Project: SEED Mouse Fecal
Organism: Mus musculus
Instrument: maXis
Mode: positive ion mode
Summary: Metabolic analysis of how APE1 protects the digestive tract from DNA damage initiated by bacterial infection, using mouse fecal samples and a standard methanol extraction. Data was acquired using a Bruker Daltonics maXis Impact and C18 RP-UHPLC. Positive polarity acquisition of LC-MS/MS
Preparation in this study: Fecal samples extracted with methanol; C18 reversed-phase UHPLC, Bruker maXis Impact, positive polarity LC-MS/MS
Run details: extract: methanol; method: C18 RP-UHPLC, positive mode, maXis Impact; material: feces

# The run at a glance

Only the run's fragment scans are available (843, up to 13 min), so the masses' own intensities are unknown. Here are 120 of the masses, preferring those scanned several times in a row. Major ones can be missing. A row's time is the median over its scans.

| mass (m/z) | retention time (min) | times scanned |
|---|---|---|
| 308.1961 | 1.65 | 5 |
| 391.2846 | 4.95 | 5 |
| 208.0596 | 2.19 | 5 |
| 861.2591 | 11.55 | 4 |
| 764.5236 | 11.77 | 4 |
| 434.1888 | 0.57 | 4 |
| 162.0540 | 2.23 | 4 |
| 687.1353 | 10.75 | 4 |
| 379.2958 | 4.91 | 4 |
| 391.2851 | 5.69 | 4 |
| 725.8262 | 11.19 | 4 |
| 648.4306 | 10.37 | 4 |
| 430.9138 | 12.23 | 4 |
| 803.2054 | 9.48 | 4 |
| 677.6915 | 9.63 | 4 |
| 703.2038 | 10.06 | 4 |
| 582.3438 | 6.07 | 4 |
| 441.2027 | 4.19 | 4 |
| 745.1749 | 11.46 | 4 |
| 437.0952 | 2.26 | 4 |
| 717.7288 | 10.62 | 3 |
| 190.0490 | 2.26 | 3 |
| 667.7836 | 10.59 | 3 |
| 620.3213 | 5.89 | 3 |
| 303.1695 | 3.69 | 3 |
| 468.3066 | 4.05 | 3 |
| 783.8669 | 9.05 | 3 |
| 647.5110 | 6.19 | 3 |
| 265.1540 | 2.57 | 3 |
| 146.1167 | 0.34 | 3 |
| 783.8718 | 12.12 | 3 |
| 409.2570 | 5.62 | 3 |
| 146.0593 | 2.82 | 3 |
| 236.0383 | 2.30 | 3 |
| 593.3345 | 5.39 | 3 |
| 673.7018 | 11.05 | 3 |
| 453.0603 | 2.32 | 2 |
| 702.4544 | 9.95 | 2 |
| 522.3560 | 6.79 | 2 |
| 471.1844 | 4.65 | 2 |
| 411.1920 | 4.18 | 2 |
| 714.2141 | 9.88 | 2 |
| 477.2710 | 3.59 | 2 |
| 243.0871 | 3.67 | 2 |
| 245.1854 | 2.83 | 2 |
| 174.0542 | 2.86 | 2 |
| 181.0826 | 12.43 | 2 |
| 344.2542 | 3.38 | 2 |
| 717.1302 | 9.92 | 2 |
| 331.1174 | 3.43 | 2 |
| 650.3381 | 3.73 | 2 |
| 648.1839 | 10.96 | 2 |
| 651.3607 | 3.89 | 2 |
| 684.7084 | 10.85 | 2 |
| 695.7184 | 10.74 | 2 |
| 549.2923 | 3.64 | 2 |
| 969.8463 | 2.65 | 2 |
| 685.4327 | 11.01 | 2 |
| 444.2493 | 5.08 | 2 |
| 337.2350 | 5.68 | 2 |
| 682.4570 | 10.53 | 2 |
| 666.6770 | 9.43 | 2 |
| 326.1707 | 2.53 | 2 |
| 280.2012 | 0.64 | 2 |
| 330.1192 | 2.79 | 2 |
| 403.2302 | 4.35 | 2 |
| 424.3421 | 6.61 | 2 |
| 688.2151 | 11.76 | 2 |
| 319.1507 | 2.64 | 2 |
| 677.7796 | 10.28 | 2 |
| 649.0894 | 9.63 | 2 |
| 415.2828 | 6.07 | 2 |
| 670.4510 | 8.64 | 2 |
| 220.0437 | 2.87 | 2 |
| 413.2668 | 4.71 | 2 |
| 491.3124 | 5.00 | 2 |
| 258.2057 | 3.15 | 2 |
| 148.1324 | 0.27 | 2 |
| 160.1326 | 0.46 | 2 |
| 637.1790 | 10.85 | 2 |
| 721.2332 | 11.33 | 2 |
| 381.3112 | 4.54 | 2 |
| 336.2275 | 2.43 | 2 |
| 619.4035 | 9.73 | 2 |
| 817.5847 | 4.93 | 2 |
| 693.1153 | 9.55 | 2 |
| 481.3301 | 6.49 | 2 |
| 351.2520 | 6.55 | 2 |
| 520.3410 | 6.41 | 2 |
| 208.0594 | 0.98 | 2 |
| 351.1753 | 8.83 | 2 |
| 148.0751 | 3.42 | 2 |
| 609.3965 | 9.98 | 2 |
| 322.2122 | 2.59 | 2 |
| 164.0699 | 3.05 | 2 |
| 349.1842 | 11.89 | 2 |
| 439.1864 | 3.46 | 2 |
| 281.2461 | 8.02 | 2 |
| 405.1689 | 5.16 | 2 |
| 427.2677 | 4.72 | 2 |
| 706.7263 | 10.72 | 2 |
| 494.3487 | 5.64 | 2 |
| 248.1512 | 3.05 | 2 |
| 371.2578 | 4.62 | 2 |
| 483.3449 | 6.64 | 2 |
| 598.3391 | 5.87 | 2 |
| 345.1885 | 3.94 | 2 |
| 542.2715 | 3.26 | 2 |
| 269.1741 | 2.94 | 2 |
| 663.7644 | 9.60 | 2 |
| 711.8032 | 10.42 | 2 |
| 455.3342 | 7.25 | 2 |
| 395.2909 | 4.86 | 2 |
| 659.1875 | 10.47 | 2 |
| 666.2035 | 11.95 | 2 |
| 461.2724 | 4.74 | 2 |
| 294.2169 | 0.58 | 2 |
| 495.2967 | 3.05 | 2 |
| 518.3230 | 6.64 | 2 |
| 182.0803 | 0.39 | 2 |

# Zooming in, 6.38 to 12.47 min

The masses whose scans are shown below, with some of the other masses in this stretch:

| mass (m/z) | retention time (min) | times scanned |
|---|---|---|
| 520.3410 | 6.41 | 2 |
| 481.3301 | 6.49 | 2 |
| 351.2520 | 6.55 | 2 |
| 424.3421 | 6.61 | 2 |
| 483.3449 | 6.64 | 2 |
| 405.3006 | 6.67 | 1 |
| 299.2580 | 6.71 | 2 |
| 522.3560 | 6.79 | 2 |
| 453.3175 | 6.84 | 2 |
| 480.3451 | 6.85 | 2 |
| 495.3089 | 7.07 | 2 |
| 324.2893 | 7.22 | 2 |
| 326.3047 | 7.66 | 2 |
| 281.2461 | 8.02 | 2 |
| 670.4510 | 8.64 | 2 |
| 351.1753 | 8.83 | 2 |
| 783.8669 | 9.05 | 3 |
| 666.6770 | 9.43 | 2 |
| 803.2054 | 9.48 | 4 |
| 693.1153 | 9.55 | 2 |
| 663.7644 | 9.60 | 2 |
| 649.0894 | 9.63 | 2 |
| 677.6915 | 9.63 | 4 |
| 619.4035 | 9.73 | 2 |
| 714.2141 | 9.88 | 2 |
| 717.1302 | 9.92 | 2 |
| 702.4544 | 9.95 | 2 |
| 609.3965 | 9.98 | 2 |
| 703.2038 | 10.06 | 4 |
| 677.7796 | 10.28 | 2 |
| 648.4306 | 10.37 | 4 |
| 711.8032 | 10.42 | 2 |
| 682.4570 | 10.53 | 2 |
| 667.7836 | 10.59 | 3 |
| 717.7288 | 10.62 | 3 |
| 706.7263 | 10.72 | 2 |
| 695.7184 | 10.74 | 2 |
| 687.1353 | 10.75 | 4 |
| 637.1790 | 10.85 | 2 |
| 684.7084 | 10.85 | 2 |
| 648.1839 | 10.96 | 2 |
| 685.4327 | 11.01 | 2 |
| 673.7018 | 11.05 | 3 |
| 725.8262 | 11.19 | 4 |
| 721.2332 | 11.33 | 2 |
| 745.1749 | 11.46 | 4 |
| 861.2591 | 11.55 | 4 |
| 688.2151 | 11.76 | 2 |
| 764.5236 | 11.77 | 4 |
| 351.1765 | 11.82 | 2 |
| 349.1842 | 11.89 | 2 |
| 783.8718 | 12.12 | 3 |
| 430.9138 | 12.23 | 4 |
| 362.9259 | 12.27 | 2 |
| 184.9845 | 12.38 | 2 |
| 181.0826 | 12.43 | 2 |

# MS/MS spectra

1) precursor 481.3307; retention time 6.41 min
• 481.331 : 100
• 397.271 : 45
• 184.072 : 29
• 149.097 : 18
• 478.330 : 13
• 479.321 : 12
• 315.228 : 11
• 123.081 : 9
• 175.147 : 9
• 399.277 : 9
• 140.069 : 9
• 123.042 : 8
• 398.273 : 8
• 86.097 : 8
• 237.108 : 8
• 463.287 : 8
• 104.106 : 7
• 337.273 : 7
Small ions: 104.106 C5H14NO+, 86.097 C5H12N+. Often a marker: 104.106 (choline); isomers are possible.

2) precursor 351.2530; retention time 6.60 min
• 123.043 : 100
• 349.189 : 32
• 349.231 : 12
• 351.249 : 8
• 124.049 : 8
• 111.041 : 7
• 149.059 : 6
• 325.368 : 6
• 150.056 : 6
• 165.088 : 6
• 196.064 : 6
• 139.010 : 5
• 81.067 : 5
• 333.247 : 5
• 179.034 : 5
C21H35O4+; most likely C21H34O4 as [M+H]+. No structure assigned. This scan alone may not settle the call. Estimated probability 0.72.

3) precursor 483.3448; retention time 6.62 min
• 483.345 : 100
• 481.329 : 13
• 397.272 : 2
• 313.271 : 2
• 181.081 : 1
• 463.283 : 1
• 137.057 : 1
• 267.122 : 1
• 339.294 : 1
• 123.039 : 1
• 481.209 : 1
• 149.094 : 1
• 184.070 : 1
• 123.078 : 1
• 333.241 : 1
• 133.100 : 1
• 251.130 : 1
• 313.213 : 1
Ranked ion formulas (unconfirmed): C26H47N2O6+, score 0.14.

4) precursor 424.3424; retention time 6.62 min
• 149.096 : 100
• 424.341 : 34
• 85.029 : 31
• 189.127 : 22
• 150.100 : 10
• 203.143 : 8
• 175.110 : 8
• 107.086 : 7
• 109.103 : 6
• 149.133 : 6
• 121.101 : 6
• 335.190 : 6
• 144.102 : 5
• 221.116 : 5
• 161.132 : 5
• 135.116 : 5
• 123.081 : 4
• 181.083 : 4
Probably CAR 18:2, C25H46NO4, as [M]+. This scan alone may not settle the call. Estimated probability 0.84.

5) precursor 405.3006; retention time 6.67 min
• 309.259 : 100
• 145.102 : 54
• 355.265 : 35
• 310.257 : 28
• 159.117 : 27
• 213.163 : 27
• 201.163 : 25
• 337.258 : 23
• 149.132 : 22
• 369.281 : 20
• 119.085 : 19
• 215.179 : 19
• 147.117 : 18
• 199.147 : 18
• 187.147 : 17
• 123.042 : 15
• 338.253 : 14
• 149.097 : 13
Level 3: C25H40O4 | [M+H]+ | methyl (3alpha)-3-hydroxy-12-oxocholan-24-oate or isomer | COC(=O)CCC(C)C1CCC2C3CCC4CC(O)CCC4(C)C3CC(=O)C12C

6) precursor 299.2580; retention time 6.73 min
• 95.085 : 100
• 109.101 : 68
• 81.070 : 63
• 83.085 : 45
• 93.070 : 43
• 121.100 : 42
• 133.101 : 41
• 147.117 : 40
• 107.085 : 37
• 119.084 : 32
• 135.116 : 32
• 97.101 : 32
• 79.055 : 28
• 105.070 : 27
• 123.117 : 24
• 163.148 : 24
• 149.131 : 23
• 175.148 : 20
Fragments: 121.100 C9H13+, 109.101 C8H13+, 95.085 C7H11+, 93.070 C7H9+, 83.085 C6H11+, 81.070 C6H9+. C18H35O3+; most likely C18H34O3 as [M+H]+. No structure assigned. Estimated probability 0.79. Class: Fatty Acyls.
Ranked candidates for C18H34O3 [M+H]+:
46% 9-Oxooctadecanoic acid, CCCCCCCCCC(=O)CCCCCCCC(=O)O
5% 10-Oxooctadecanoic acid, CCCCCCCCC(=O)CCCCCCCCC(=O)O
4% FA 18:1+1O, CCCCCCCCC1OC1CCCCCCCC(=O)O
45% something else

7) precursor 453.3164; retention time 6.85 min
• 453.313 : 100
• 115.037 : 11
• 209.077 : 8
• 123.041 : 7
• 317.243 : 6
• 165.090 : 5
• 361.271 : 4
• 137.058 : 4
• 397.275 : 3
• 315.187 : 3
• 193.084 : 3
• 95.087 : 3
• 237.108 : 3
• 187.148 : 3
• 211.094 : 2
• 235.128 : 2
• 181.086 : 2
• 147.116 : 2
Ion formula probably C24H46NaO6+. This scan alone may not settle the call. Estimated probability 0.79.
Ranked candidates for C24H46O6 [M+Na]+:
20% Sorbitan stearate, CCCCCCCCCCCCCCCCCC(=O)OCC(O)C1OCC(O)C1O
80% something else

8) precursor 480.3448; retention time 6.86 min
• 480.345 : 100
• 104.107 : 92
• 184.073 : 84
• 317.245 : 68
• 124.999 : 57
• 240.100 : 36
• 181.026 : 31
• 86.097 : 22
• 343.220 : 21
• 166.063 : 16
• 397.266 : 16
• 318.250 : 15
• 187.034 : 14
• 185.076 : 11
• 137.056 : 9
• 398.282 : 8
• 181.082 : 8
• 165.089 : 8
C24H51NO6P+; most likely C24H50NO6P as [M+H]+. No structure assigned. Estimated probability 0.94. Class: Glycerophospholipids.

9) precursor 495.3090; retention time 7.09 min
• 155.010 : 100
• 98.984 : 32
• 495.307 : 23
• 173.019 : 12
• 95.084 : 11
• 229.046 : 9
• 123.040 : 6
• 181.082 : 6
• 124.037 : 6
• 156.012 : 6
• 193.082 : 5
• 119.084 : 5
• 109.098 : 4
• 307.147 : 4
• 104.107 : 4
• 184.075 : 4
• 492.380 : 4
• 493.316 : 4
C24H48O8P+; most likely C24H47O8P as [M+H]+. No structure assigned. Estimated probability 0.92.

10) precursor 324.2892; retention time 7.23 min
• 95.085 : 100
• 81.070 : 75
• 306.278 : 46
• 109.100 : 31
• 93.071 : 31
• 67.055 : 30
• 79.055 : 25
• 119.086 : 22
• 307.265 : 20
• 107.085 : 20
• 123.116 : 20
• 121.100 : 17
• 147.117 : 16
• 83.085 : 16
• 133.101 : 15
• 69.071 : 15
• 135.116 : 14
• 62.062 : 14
Precursor loses H2O to 306.278. Fragments: 306.278 C20H36NO+, 95.085 C7H11+, 81.070 C6H9+. C20H38NO2+; most likely C20H37NO2 as [M+H]+. No structure assigned. Estimated probability 0.98.

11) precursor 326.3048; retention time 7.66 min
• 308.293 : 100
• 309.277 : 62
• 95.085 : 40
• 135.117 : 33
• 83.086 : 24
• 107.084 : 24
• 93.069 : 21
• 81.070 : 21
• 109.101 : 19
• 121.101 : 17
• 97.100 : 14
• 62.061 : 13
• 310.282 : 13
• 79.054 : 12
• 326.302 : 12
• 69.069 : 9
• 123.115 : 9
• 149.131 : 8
Precursor loses NH3 to 309.277, H2O to 308.293. Tentatively the lipid NAE 18:1 (C20H39NO2, [M+H]+). Estimated probability 0.51.

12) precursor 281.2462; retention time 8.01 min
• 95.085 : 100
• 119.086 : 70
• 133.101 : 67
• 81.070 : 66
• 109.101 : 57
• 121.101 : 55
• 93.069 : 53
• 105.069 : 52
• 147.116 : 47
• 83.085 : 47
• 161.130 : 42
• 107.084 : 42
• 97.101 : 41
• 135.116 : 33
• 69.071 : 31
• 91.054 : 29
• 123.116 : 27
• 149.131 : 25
Peaks explained: 133.101 C10H13+, 121.101 C9H13+, 119.086 C9H11+, 109.101 C8H13+, 95.085 C7H11+, 81.070 C6H9+. Tentatively the lipid FA 18:1;O (C18H34O3, [M+H-H2O]+). Estimated probability 0.56.

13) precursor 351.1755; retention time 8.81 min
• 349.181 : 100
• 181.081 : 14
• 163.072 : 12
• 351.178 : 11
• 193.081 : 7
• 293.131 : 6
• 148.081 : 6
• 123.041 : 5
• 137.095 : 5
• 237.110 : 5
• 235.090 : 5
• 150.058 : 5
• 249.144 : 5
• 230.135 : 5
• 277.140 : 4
Ion formula probably C17H28NaO6+. This spectrum alone may not be enough to confirm it. Some main peaks are unassigned, so the spectrum may be mixed.

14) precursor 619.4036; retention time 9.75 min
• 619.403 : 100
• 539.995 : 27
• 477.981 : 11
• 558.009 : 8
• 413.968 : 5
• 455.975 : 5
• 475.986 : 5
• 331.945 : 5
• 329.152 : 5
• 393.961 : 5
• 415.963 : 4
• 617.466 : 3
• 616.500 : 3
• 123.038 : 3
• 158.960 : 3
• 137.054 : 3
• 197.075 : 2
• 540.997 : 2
Ion formula probably C39H55O6+. This spectrum alone may not be enough to confirm it.

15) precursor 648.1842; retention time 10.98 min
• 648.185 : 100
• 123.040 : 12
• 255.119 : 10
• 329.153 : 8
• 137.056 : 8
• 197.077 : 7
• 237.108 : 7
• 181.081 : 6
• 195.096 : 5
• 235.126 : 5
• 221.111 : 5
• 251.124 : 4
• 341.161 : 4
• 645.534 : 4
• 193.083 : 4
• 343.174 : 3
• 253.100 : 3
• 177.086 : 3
No annotation.

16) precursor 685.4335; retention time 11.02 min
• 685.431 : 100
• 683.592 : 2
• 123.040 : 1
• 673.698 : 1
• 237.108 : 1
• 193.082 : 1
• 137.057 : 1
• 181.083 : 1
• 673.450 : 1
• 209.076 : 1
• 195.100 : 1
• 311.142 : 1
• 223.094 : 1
The ion is C42H63NaO4P+. Another ion of the same compound would help confirm this.

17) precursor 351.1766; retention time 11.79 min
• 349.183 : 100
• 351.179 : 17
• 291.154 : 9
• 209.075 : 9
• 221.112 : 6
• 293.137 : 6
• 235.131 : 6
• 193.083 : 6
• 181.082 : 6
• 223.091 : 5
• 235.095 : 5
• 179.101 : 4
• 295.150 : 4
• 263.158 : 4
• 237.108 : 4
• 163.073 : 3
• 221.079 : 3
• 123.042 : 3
Ion formula probably C17H28NaO6+. This spectrum alone may not be enough to confirm it. Some main peaks are unassigned, so the spectrum may be mixed.

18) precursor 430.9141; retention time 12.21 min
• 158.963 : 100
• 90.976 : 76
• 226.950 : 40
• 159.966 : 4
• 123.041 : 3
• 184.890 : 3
Likely salt cluster ion. Estimated probability 0.80.

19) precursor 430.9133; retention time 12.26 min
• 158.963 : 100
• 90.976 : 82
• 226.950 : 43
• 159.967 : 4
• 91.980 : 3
Likely salt cluster ion. Estimated probability 0.80.

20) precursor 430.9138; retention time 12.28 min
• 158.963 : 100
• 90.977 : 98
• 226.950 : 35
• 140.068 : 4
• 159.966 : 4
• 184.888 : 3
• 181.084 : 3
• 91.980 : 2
Likely salt cluster ion. Estimated probability 0.80.

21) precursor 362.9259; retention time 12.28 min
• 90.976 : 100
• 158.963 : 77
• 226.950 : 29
Likely salt cluster ion. Estimated probability 0.80.

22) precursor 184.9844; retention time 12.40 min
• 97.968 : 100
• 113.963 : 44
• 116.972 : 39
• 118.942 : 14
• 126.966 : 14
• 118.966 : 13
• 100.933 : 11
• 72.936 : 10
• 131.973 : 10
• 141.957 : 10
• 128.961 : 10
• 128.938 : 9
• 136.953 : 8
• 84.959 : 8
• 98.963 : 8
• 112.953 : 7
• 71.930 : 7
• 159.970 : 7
Likely inorganic or metal-containing ion. Estimated probability 0.80.

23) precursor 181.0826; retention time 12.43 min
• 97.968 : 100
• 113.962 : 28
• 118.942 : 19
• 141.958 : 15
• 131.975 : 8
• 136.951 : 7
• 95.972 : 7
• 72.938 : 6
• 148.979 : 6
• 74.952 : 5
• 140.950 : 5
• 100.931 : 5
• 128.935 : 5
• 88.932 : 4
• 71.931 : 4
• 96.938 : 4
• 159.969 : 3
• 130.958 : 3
Likely inorganic or metal-containing ion. Estimated probability 0.80.

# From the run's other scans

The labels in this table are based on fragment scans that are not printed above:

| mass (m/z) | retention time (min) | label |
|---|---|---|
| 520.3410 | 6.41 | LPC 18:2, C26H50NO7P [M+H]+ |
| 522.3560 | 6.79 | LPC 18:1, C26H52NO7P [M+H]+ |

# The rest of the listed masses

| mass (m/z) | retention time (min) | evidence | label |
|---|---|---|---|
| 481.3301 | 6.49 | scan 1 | unknown |
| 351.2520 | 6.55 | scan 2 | probably C21H34O4 [M+H]+ |
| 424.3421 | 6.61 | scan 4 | likely CAR 18:2, C25H46NO4 [M]+ |
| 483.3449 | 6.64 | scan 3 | unknown |
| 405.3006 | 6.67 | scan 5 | tentatively methyl (3alpha)-3-hydroxy-12-oxocholan-24-oate or an isomer, C25H40O4 [M+H]+ |
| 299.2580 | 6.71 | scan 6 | probably C18H34O3 [M+H]+ |
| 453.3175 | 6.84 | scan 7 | tentatively C24H46NaO6+ |
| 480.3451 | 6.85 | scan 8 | probably C24H50NO6P [M+H]+ |
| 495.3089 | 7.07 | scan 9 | probably C24H47O8P [M+H]+ |
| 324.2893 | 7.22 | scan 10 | probably C20H37NO2 [M+H]+ |
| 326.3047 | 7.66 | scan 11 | tentatively NAE 18:1, C20H39NO2 [M+H]+ |
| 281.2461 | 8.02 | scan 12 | tentatively FA 18:1;O, C18H34O3 [M+H-H2O]+ |
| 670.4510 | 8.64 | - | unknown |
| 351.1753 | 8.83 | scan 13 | tentatively C17H28NaO6+ (the spectrum may be mixed) |
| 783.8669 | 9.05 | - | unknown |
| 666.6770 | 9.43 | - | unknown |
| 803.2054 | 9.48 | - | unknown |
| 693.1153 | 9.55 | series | likely a PEG-type polymer or detergent, in a series with steps of C2H4O |
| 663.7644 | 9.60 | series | likely a PEG-type polymer or detergent, in a series with steps of C2H4O |
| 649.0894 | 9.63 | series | likely a PEG-type polymer or detergent, in a series with steps of C2H4O |
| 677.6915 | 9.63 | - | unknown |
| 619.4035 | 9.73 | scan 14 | tentatively C39H55O6+ |
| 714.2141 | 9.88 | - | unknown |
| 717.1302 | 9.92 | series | likely a PEG-type polymer or detergent, in a series with steps of C2H4O |
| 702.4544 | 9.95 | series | likely a PEG-type polymer or detergent, in a series with steps of C2H4O |
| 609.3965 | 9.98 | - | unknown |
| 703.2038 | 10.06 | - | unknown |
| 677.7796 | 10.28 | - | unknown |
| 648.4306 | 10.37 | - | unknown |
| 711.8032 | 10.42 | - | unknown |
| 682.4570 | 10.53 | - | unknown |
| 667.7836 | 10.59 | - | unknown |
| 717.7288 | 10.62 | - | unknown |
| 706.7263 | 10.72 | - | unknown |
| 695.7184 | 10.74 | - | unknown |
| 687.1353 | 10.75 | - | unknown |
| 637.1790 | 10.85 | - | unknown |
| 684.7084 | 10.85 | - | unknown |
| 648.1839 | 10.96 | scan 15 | unknown |
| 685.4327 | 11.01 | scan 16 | probably C42H63NaO4P+ |
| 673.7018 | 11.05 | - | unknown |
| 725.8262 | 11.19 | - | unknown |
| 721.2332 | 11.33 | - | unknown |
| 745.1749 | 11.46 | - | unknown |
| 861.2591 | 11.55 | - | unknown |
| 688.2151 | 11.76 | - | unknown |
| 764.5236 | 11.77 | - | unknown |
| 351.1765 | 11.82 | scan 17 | tentatively C17H28NaO6+ (the spectrum may be mixed) |
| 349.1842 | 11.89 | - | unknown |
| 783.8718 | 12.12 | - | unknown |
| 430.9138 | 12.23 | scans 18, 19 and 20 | probably a salt cluster ion |
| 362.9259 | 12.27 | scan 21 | probably a salt cluster ion |
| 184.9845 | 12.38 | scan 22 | probably an inorganic or metal-containing ion |
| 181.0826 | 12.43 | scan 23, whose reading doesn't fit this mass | unknown |